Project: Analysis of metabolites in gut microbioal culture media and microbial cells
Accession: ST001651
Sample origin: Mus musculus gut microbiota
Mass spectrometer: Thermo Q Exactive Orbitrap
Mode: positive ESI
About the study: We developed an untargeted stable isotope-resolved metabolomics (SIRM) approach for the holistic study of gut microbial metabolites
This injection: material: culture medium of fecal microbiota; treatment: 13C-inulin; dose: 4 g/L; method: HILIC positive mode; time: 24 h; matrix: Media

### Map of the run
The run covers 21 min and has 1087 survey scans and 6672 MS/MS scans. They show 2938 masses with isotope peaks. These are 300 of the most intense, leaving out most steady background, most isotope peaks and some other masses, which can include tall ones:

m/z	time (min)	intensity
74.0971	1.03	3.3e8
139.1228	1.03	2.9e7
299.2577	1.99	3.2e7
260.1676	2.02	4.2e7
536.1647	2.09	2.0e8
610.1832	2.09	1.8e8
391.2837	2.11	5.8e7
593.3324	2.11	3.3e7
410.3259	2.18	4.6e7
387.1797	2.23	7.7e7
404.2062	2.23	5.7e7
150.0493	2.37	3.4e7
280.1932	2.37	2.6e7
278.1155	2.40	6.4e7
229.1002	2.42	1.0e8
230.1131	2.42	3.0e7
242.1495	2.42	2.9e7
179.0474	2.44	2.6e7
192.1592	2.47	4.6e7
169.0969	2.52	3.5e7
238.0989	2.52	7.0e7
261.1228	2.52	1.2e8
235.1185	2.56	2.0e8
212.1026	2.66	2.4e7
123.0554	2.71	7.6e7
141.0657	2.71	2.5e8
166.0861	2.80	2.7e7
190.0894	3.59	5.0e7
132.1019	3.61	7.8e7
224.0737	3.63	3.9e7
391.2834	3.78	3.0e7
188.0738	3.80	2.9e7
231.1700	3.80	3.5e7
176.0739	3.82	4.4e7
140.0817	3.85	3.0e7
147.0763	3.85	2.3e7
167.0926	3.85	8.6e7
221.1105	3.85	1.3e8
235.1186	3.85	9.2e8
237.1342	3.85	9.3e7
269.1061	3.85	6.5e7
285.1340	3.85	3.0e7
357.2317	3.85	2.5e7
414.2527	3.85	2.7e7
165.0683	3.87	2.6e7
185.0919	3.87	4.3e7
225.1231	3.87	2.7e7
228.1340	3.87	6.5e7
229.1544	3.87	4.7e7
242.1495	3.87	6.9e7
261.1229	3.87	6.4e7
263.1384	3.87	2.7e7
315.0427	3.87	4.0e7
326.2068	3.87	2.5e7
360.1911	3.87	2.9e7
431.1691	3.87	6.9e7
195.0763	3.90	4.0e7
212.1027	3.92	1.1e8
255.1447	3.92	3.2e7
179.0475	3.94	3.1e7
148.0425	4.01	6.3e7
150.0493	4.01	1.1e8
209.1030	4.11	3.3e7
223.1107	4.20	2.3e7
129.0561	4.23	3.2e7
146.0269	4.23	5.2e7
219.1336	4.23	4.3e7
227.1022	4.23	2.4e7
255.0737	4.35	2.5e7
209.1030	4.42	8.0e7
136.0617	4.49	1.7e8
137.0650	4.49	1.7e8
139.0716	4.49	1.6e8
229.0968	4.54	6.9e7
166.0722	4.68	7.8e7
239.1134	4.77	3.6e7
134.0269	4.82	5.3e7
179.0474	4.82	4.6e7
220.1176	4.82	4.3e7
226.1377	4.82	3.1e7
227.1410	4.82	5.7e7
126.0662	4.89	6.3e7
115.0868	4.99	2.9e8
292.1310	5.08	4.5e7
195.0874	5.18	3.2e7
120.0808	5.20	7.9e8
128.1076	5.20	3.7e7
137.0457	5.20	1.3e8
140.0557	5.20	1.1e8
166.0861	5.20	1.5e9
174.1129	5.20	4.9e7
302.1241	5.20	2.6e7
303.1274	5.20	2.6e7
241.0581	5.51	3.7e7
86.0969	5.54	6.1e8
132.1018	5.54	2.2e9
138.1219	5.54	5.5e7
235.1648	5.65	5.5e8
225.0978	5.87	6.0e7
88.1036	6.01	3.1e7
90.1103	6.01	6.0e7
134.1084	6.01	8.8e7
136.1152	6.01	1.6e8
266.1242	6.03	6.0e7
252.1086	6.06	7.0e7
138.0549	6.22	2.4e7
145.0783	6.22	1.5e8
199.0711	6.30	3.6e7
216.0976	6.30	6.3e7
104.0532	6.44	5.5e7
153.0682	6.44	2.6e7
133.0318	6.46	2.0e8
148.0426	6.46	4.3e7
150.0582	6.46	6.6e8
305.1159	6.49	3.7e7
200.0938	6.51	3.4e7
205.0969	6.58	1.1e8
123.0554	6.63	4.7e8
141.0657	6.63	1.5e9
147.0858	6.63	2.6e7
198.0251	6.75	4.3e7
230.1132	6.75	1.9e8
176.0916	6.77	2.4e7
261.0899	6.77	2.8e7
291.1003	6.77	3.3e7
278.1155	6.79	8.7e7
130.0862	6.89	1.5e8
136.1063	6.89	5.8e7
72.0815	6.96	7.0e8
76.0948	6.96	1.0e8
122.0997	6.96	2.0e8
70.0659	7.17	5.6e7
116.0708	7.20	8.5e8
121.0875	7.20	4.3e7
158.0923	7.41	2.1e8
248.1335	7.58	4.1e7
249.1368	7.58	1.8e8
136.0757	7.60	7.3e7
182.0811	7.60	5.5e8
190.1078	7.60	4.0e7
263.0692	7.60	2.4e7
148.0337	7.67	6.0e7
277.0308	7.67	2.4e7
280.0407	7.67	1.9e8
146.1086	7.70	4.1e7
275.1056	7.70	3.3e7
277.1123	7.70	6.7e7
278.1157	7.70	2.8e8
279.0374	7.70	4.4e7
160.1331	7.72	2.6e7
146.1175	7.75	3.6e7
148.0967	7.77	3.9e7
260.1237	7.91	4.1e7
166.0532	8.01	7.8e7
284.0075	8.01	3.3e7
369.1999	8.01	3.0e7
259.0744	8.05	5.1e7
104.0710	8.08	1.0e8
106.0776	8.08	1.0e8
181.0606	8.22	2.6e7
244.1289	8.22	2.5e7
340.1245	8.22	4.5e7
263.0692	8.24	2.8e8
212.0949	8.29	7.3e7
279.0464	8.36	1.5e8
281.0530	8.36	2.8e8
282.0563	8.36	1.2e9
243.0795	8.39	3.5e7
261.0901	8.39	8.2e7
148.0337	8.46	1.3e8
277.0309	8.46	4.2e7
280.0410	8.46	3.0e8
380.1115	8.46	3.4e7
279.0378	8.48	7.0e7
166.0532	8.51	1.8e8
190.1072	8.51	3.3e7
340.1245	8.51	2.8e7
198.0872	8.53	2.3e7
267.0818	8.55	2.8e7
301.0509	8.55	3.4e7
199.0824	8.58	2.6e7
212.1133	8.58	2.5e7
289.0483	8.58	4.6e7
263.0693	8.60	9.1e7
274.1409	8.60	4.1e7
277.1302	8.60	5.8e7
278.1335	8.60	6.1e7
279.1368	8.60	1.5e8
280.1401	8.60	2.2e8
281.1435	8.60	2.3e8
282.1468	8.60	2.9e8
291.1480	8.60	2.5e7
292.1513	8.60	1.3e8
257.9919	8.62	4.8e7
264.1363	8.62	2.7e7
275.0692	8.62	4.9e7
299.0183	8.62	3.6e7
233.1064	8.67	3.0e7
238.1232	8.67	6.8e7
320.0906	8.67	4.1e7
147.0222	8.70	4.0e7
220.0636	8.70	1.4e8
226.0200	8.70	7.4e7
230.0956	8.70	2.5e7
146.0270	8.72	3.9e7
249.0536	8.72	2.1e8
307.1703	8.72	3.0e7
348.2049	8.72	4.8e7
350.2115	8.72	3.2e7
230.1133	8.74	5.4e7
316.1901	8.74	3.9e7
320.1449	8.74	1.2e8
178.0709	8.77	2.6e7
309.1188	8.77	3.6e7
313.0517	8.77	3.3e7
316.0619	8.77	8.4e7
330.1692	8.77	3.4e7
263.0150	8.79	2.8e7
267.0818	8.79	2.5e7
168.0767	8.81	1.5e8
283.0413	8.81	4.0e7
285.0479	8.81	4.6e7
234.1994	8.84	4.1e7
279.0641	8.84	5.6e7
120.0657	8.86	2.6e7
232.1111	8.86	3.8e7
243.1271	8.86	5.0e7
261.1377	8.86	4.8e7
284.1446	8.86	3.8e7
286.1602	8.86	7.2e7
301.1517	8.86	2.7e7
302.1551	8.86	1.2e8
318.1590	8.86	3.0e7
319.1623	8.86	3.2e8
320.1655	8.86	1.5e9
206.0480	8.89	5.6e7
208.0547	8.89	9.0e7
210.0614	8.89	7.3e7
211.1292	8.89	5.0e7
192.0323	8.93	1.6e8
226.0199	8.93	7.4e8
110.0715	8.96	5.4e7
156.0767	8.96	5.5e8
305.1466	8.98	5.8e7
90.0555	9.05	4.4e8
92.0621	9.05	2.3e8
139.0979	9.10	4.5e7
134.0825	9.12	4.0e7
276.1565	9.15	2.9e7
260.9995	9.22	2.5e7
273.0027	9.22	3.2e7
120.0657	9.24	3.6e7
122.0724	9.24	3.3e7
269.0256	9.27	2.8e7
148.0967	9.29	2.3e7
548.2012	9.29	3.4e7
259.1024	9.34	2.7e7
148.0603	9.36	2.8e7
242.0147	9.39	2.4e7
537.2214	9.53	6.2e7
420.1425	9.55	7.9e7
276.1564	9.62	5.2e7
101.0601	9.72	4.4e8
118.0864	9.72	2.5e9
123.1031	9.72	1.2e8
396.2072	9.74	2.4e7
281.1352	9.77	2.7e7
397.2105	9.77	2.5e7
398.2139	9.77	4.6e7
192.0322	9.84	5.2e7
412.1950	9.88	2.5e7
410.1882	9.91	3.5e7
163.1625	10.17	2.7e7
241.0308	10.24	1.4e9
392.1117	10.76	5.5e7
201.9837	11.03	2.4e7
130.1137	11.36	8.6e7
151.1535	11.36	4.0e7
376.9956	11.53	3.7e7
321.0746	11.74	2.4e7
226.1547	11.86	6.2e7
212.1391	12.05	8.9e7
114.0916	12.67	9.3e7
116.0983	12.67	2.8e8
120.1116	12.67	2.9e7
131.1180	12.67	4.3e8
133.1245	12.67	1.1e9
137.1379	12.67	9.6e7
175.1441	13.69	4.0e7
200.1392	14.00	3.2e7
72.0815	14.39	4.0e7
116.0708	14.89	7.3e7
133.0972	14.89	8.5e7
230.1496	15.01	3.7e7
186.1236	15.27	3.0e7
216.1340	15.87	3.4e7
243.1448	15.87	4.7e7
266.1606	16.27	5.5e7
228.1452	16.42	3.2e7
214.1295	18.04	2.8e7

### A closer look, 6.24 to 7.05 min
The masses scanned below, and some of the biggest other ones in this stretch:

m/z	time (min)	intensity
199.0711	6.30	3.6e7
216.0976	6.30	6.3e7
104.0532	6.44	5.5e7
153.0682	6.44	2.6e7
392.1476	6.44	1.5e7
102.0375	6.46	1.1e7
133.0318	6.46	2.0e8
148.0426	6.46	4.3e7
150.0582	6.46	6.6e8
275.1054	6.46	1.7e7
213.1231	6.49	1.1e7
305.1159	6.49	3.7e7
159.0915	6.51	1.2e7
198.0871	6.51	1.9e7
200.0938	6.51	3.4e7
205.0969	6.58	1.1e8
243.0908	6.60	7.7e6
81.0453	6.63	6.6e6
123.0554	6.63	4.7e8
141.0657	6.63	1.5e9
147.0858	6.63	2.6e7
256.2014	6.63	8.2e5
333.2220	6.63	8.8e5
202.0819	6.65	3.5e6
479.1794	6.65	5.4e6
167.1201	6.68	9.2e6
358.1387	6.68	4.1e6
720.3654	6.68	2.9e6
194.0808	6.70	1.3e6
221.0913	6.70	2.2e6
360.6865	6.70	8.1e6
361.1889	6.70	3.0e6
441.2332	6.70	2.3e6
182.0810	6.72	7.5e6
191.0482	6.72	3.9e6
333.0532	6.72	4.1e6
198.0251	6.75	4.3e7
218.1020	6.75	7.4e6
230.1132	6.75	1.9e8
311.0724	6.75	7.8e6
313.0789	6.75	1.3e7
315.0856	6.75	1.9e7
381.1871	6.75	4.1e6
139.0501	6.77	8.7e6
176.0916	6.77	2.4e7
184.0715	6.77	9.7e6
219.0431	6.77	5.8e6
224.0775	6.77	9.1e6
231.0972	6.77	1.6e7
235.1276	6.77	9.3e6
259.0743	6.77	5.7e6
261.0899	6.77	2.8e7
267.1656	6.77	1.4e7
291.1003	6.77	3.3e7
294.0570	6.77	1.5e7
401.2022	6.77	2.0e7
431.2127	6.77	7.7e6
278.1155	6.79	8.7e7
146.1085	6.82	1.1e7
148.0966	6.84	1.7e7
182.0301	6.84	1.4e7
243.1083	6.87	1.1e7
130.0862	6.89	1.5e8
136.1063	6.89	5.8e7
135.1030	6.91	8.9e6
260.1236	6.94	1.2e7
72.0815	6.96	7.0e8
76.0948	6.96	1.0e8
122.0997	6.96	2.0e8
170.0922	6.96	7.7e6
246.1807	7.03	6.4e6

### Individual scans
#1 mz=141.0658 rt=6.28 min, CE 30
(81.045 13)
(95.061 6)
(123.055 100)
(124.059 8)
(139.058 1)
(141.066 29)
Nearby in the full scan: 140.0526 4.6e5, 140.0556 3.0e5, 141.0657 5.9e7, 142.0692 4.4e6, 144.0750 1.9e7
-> Tentatively imidazole propionate, O=C(O)CCc1c[nH]cn1 (C6H8N2O2, [M+H]+). Likely class: Azoles.
Chance of each structure for C6H8N2O2 [M+H]+:
imidazole propionate, O=C(O)CCc1c[nH]cn1 53%
2-(1,2-dihydropyrazin-2-yl)acetic acid, O=C(O)CC1C=NC=CN1 5%
other 42%
Peak assignments:
141.066 C6H9N2O2+ (precursor)
123.055 C6H7N2O+ (H2O lost)
95.061 C5H7N2+ (CH2O2 lost)
81.045 C4H5N2+ (C2H4O2 lost)

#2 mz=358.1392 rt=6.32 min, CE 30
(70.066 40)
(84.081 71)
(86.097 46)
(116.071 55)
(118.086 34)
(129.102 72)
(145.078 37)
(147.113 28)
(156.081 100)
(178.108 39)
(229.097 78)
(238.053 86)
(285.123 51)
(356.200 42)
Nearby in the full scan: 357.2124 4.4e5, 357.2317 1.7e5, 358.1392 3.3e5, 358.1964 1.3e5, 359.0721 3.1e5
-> Ranked ion formulas (unconfirmed): C18H20N3O5+ 0.80. The first would be C18H19N3O5 as [M+H]+. If C18H20N3O5+: fragment formulas: 285.123 C16H17N2O3+, 229.097 C13H13N2O2+, 156.081 C11H10N+, 129.102 C6H13N2O+, 118.086 C5H12NO2+, 116.071 C5H10NO2+, 86.097 C5H12N+, 84.081 C5H10N+, 70.066 C4H8N+. Losses from the precursor: C5H7NO3 to 229.097.

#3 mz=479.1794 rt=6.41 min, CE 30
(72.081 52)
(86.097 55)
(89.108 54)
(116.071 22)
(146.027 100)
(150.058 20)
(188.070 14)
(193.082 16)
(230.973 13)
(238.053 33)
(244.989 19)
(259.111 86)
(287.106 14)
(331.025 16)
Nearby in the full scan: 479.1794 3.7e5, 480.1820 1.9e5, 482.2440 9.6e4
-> Fragments with one fitting formula: 116.071 C5H10NO2+, 89.108 C4H13N2+, 86.097 C5H12N+, 72.081 C4H10N+.

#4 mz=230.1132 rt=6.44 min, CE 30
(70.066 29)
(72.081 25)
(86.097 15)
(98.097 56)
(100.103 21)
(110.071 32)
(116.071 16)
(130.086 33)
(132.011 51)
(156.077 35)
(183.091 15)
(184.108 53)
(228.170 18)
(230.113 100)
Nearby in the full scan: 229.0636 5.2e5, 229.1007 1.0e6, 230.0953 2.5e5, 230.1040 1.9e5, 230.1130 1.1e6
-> Ion C9H16N3O4+, likely [M+H]+ of C9H15N3O4; structure open. A better scan would help confirm this.
Peak assignments:
230.113 C9H16N3O4+ (precursor)
184.108 C8H14N3O2+ (CH2O2 lost)
156.077 C6H10N3O2+ (C3H6O2 lost)
130.086 C6H12NO2+
116.071 C5H10NO2+
110.071 C5H8N3+
98.097 C6H12N+
86.097 C5H12N+
72.081 C4H10N+
70.066 C4H8N+

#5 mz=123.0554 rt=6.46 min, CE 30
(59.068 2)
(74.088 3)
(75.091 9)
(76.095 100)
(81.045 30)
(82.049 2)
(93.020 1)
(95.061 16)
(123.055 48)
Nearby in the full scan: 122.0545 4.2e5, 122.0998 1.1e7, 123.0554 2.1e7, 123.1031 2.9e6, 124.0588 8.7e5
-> Appears at about the same time as scan 1, and the two masses fit one molecule, C6H8N2O2, as [M+H]+ there and [M+H-H2O]+ here. So this ion is probably C6H7N2O+.

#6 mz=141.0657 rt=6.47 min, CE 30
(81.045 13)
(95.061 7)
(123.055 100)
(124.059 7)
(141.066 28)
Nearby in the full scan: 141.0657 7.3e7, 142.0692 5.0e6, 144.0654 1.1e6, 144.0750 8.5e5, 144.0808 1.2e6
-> Tentatively imidazole propionate, O=C(O)CCc1c[nH]cn1 (C6H8N2O2, [M+H]+). Likely class: Azoles.
Chance of each structure for C6H8N2O2 [M+H]+:
imidazole propionate, O=C(O)CCc1c[nH]cn1 53%
2-(1,2-dihydropyrazin-2-yl)acetic acid, O=C(O)CC1C=NC=CN1 5%
other 42%
Peak assignments:
141.066 C6H9N2O2+ (precursor)
123.055 C6H7N2O+ (H2O lost)
95.061 C5H7N2+ (CH2O2 lost)
81.045 C4H5N2+ (C2H4O2 lost)

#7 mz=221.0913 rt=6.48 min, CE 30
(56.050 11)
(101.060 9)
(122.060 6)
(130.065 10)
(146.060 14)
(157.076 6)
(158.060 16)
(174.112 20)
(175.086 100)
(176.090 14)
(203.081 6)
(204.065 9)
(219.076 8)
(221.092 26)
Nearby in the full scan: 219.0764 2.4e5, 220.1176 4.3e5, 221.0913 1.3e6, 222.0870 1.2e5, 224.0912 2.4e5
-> Ion C11H13N2O3+, likely [M+H]+ of C11H12N2O3; structure open.
Chance of each structure for C11H12N2O3 [M+H]+:
Oxindolylalanine, NC(CC1C(=O)Nc2ccccc21)C(=O)O 31%
other 69%
Peak assignments:
221.092 C11H13N2O3+ (precursor)
204.065 C11H10NO3+ (NH3 lost)
203.081 C11H11N2O2+ (H2O lost)
175.086 C10H11N2O+ (CH2O2 lost)
158.060 C10H8NO+ (CH5NO2 lost)
157.076 C10H9N2+ (CH2O2 + H2O lost)
146.060 C9H8NO+ (C2H5NO2 lost)
130.065 C9H8N+ (C2H5NO3 lost)
122.060 C7H8NO+ (C4H5NO2 lost)
101.060 C5H9O2+
56.050 C3H6N+

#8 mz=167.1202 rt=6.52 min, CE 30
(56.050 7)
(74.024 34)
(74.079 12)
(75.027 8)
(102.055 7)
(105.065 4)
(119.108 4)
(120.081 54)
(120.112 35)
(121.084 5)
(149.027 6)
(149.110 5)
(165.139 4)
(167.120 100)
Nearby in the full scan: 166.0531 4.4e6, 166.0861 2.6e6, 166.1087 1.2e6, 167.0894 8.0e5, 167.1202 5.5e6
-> Fragments with one fitting formula: 56.050 C3H6N+.

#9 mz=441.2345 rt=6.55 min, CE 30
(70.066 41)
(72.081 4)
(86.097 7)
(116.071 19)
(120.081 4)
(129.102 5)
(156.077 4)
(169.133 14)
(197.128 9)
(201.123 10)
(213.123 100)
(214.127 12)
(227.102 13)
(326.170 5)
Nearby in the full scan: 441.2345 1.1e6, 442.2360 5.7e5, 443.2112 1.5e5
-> Fragments with one fitting formula: 116.071 C5H10NO2+, 86.097 C5H12N+, 70.066 C4H8N+.

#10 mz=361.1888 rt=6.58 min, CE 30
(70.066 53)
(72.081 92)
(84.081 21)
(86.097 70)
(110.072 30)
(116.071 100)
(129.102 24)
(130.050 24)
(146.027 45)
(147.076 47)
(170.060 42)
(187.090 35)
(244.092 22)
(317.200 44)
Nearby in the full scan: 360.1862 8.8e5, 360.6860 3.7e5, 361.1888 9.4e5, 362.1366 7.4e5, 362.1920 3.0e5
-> Losses from the precursor: CO2 to 317.200. Fragments with one fitting formula: 147.076 C5H11N2O3+, 130.050 C5H8NO3+, 116.071 C5H10NO2+, 86.097 C5H12N+, 84.081 C5H10N+, 72.081 C4H10N+, 70.066 C4H8N+.

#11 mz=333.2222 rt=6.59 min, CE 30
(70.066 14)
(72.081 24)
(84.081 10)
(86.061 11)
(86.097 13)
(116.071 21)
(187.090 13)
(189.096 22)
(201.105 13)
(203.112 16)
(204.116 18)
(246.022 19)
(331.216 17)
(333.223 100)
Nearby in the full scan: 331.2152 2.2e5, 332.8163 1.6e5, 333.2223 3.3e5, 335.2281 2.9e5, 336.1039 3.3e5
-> Fragments with one fitting formula: 116.071 C5H10NO2+, 86.097 C5H12N+, 86.061 C4H8NO+, 84.081 C5H10N+, 72.081 C4H10N+, 70.066 C4H8N+.

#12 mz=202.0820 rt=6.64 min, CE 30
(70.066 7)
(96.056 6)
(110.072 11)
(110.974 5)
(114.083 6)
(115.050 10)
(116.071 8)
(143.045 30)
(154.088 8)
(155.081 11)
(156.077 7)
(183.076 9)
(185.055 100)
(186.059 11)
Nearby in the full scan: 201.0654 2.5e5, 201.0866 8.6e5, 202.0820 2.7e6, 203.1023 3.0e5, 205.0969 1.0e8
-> The ion is C7H12N3O4+.
Peak assignments:
185.055 C7H9N2O4+ (NH3 lost)
156.077 C6H10N3O2+ (CH2O2 lost)
143.045 C5H7N2O3+ (C2H5NO lost)
116.071 C5H10NO2+ (C2H2N2O2 lost)
115.050 C4H7N2O2+ (C3H5NO2 lost)
110.072 C5H8N3+ (C2H4O4 lost)
96.056 C4H6N3+
70.066 C4H8N+

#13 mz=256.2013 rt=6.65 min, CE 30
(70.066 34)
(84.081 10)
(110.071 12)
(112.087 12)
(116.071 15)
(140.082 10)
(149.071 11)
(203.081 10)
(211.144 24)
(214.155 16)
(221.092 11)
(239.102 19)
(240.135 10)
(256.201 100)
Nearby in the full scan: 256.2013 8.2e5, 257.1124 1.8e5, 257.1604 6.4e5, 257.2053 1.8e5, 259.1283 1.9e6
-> Losses from the precursor: C3H6 to 214.155, C2H7N to 211.144. Fragments with one fitting formula: 140.082 C6H10N3O+, 116.071 C5H10NO2+, 112.087 C5H10N3+, 110.071 C5H8N3+, 84.081 C5H10N+, 70.066 C4H8N+.

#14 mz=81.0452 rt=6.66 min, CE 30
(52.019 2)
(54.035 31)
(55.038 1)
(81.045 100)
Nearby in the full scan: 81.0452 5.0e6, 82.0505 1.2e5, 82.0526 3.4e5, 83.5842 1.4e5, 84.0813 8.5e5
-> This mass peaks at the same time as that of scan 1, which has this ion among its fragments, so it may be a piece broken off in the ion source. Going by this scan only: Ion C4H5N2+, likely [M+H]+ of C4H4N2; structure open.
Chance of each structure for C4H4N2 [M+H]+:
Pyrazine, c1cnccn1 16%
Pyrimidine, c1cncnc1 11%
Pyridazine, c1ccnnc1 6%
other 67%
Peak assignments:
81.045 C4H5N2+ (precursor)
54.035 C3H4N+ (HCN lost)
52.019 C3H2N+ (CH3N lost)

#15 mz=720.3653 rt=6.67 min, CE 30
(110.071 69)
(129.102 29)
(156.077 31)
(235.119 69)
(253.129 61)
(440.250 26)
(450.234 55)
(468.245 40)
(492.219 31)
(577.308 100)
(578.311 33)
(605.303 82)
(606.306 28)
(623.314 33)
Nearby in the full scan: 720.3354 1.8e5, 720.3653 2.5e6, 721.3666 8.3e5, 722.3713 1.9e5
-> Ion C32H50N9O10+, likely [M+H]+ of C32H49N9O10; structure open. Likely class: Polypeptides.
Peak assignments:
623.314 C27H43N8O9+ (C5H7NO lost)
605.303 C27H41N8O8+
577.308 C26H41N8O7+
156.077 C6H10N3O2+
129.102 C6H13N2O+
110.071 C5H8N3+

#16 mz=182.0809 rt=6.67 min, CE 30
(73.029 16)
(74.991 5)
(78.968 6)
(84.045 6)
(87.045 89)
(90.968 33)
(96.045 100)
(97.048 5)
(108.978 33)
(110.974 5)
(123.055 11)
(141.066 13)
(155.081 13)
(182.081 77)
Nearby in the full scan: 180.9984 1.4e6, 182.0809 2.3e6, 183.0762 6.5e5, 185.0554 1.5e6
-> The ion is C9H12NO3+.
Peak assignments:
182.081 C9H12NO3+ (precursor)
96.045 C5H6NO+ (C4H6O2 lost)
87.045 C4H7O2+ (C5H5NO lost)
84.045 C4H6NO+ (C5H6O2 lost)
73.029 C3H5O2+

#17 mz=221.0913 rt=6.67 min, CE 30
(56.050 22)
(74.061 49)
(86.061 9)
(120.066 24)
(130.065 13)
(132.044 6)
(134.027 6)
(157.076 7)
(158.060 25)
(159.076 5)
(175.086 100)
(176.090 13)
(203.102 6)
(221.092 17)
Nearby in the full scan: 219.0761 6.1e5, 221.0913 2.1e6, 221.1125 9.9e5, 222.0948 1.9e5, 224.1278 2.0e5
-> The ion is C11H13N2O3+.
Peak assignments:
221.092 C11H13N2O3+ (precursor)
175.086 C10H11N2O+ (CH2O2 lost)
158.060 C10H8NO+ (CH5NO2 lost)
157.076 C10H9N2+ (CH2O2 + H2O lost)
132.044 C8H6NO+ (C3H7NO2 lost)
130.065 C9H8N+ (C2H5NO3 lost)
86.061 C4H8NO+
74.061 C3H8NO+
56.050 C3H6N+

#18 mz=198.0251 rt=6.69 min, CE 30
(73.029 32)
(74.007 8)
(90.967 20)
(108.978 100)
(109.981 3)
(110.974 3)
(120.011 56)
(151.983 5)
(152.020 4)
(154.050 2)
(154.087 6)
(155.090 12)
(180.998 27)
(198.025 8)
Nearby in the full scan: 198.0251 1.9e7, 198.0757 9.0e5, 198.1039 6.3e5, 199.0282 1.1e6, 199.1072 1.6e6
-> Ion C5H12NO3S2+, likely [M+H]+ of C5H11NO3S2; structure open. Likely class: Carboxylic acids and derivatives.
Chance of each structure for C5H11NO3S2 [M+H]+:
S-(2-Hydroxyethylmercapto)-cysteine, NC(CSSCCO)C(=O)O 48%
CC(O)SSCC(N)C(=O)O (in silico) 3%
other 49%
Peak assignments:
198.025 C5H12NO3S2+ (precursor)
180.998 C5H9O3S2+ (NH3 lost)
152.020 C4H10NOS2+ (CH2O2 lost)
151.983 C3H6NO2S2+ (C2H6O lost)
120.011 C3H6NO2S+ (C2H6OS lost)
108.978 C2H5OS2+ (C3H7NO2 lost)
90.967 C2H3S2+
74.007 C2H4NS+
73.029 C3H5O2+

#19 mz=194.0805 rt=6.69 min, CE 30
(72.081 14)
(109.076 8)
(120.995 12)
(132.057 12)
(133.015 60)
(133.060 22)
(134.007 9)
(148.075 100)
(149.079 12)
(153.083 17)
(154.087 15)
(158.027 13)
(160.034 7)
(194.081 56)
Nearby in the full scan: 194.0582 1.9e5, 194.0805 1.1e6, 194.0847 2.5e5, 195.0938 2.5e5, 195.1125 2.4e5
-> Ion formula probably C10H12NO3+.

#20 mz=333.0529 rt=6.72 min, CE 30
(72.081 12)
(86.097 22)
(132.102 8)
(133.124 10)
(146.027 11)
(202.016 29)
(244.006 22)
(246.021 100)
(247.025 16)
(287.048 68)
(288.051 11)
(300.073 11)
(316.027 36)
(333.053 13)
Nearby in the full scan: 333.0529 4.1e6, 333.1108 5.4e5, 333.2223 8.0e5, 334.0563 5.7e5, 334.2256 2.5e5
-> Losses from the precursor: NH3 to 316.027, CH2O2 to 287.048. Fragments with one fitting formula: 86.097 C5H12N+, 72.081 C4H10N+.

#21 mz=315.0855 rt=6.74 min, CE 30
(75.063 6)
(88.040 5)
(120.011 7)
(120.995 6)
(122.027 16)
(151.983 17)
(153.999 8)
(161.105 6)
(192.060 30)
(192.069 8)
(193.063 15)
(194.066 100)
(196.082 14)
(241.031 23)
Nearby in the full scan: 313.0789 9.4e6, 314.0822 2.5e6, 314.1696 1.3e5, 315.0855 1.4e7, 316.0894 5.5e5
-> Ranked ion formulas (unconfirmed): C9H19N2O8S+ 0.15.

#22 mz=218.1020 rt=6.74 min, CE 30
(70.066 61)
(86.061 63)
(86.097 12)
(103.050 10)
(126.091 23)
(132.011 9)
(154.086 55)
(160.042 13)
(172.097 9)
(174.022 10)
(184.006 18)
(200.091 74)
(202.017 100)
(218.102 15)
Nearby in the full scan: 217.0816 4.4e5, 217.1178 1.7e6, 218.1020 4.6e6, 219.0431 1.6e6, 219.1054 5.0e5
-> Ion C9H16NO5+, likely [M+H]+ of C9H15NO5; structure open.
Peak assignments:
218.102 C9H16NO5+ (precursor)
200.091 C9H14NO4+ (H2O lost)
172.097 C8H14NO3+ (CH2O2 lost)
154.086 C8H12NO2+ (CH2O2 + H2O lost)
126.091 C7H12NO+ (C2H4O4 lost)
86.097 C5H12N+
86.061 C4H8NO+
70.066 C4H8N+

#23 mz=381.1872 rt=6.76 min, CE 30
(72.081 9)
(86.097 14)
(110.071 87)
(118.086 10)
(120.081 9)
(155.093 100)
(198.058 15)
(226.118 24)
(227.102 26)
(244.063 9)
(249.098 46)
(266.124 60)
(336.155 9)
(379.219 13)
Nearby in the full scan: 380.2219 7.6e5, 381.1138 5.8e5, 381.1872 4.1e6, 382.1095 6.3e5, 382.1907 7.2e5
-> Ion C16H25N6O5+, likely [M+H]+ of C16H24N6O5; structure open. Likely class: Carboxylic acids and derivatives.
Chance of each structure for C16H24N6O5 [M+H]+:
NC(=O)CCC(NC(=O)C(N)Cc1cnc[nH]1)C(=O)N1CCCC1C(=O)O 43%
other 57%
Peak assignments:
266.124 C11H16N5O3+
249.098 C11H13N4O3+
227.102 C10H15N2O4+
226.118 C10H16N3O3+
155.093 C6H11N4O+
120.081 C8H10N+
118.086 C5H12NO2+
110.071 C5H8N3+
86.097 C5H12N+
72.081 C4H10N+

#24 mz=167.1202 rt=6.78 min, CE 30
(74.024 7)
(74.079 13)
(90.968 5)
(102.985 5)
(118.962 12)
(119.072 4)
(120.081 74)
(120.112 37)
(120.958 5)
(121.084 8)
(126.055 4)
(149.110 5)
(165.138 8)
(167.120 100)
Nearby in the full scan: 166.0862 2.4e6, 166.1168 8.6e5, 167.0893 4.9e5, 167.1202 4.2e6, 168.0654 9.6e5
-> Unknown.

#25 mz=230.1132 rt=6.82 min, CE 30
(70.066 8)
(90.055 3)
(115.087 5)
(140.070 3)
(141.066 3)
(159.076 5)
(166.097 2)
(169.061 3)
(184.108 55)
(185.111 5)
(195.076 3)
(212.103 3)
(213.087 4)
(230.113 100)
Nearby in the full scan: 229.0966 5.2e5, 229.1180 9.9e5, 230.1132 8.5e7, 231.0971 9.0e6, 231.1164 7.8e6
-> The ion is C9H16N3O4+.
Peak assignments:
230.113 C9H16N3O4+ (precursor)
213.087 C9H13N2O4+ (NH3 lost)
212.103 C9H14N3O3+ (H2O lost)
195.076 C9H11N2O3+ (H2O + NH3 lost)
184.108 C8H14N3O2+ (CH2O2 lost)
169.061 C7H9N2O3+ (C2H7NO lost)
166.097 C8H12N3O+ (CH2O2 + H2O lost)
159.076 C6H11N2O3+ (C3H5NO lost)
141.066 C6H9N2O2+ (C3H7NO2 lost)
140.070 C7H10NO2+ (C2H6N2O2 lost)
115.087 C5H11N2O+
90.055 C3H8NO2+
70.066 C4H8N+

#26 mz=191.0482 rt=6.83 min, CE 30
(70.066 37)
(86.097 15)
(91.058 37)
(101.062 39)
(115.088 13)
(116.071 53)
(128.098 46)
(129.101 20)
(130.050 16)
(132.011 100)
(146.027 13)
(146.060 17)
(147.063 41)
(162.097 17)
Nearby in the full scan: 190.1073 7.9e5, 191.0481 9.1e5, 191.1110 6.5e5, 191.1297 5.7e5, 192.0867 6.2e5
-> Fragments with one fitting formula: 130.050 C5H8NO3+, 116.071 C5H10NO2+, 70.066 C4H8N+. The spectrum may be mixed.

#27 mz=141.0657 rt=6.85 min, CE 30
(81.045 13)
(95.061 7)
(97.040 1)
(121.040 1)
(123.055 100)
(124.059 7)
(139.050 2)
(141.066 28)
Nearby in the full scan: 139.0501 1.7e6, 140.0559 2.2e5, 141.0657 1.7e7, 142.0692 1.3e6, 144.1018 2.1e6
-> The ion is C6H9N2O2+. Likely class: Azoles.
Peak assignments:
141.066 C6H9N2O2+ (precursor)
123.055 C6H7N2O+ (H2O lost)
95.061 C5H7N2+ (CH2O2 lost)
81.045 C4H5N2+ (C2H4O2 lost)

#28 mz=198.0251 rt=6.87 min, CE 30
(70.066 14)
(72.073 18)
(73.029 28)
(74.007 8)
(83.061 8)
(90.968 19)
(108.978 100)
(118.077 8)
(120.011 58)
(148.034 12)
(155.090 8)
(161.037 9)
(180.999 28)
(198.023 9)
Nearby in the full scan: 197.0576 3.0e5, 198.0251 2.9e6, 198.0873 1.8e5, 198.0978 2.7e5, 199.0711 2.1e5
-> Ion C5H12NO3S2+, likely [M+H]+ of C5H11NO3S2; structure open. Likely class: Carboxylic acids and derivatives.
Chance of each structure for C5H11NO3S2 [M+H]+:
S-(2-Hydroxyethylmercapto)-cysteine, NC(CSSCCO)C(=O)O 46%
CC(O)SSCC(N)C(=O)O (in silico) 3%
other 51%
Peak assignments:
198.023 C5H12NO3S2+ (precursor)
180.999 C5H9O3S2+ (NH3 lost)
120.011 C3H6NO2S+ (C2H6OS lost)
108.978 C2H5OS2+ (C3H7NO2 lost)
90.968 C2H3S2+
74.007 C2H4NS+
73.029 C3H5O2+
70.066 C4H8N+

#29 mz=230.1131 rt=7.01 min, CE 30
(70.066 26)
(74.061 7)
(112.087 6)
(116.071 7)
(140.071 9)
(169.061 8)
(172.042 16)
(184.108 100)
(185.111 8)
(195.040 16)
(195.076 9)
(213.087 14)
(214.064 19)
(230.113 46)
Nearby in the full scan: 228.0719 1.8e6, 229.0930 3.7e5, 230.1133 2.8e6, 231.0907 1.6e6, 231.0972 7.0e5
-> The ion is C9H16N3O4+.
Peak assignments:
230.113 C9H16N3O4+ (precursor)
213.087 C9H13N2O4+ (NH3 lost)
195.076 C9H11N2O3+ (H2O + NH3 lost)
184.108 C8H14N3O2+ (CH2O2 lost)
169.061 C7H9N2O3+ (C2H7NO lost)
140.071 C7H10NO2+ (C2H6N2O2 lost)
116.071 C5H10NO2+
112.087 C5H10N3+
74.061 C3H8NO+
70.066 C4H8N+

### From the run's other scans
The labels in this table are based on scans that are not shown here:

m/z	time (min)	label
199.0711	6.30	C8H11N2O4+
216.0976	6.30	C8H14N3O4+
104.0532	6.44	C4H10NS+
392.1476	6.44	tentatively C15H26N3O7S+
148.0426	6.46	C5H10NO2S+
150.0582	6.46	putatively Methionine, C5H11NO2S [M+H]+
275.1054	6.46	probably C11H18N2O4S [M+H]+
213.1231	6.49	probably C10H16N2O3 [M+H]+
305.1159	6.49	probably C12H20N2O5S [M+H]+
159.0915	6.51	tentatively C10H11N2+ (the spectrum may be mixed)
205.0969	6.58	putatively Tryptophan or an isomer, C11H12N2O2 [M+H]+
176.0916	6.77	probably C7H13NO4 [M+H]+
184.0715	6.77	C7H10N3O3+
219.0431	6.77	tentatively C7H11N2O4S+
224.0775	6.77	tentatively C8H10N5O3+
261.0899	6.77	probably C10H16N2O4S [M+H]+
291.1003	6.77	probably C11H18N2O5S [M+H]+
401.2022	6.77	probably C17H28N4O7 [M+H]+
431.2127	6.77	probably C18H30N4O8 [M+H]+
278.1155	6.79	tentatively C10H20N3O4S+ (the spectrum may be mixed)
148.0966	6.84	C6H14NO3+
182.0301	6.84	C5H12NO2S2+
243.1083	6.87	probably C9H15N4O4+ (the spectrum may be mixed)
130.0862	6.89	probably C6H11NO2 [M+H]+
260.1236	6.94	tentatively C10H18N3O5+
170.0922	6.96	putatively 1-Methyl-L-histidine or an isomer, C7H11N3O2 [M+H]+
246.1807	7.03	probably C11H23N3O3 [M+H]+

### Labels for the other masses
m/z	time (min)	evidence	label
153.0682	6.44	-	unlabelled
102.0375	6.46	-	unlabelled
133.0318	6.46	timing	probably [M+H-NH3]+ of the molecule that gives 150.0582 (putatively Methionine)
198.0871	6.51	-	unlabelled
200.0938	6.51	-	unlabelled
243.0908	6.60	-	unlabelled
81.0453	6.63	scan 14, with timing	C4H5N2+, probably an in-source fragment of the molecule that gives 141.0657 (tentatively imidazole propionate)
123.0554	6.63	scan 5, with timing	probably [M+H-H2O]+ of the molecule that gives 141.0657 (tentatively imidazole propionate)
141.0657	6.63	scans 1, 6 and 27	tentatively imidazole propionate, C6H8N2O2 [M+H]+
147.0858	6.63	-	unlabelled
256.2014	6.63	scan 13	unlabelled
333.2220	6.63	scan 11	unlabelled
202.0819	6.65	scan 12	C7H12N3O4+
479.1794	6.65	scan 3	unlabelled
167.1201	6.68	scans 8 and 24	unlabelled
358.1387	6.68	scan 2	unlabelled
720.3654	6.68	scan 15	probably C32H49N9O10 [M+H]+
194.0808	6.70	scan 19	tentatively C10H12NO3+
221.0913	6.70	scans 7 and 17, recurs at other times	probably C11H12N2O3 [M+H]+ (perhaps background, or a peak's tail)
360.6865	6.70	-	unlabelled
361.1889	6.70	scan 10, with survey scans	probably an isotope peak of 360.6865
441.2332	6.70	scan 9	unlabelled
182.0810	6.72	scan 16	C9H12NO3+
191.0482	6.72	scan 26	unlabelled
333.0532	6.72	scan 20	unlabelled
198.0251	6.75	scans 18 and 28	probably C5H11NO3S2 [M+H]+
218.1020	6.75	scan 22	probably C9H15NO5 [M+H]+
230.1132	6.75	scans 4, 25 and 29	probably C9H15N3O4 [M+H]+
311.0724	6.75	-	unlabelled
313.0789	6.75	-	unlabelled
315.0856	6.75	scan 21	unlabelled
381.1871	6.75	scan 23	probably C16H24N6O5 [M+H]+
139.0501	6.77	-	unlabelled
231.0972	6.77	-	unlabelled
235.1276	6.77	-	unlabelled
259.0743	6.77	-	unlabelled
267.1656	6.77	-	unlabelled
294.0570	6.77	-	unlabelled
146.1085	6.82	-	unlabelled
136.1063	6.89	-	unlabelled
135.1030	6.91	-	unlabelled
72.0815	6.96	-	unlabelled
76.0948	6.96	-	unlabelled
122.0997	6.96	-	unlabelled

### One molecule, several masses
- At 6.46 min, 2 masses probably come from one molecule, putatively Methionine (C5H11NO2S): 150.0582 [M+H]+ and 133.0318 [M+H-NH3]+.
- At 6.63 min, 3 masses probably come from one molecule, tentatively imidazole propionate (C6H8N2O2): 141.0657 [M+H]+, 123.0554 [M+H-H2O]+ and 81.0453 fragment.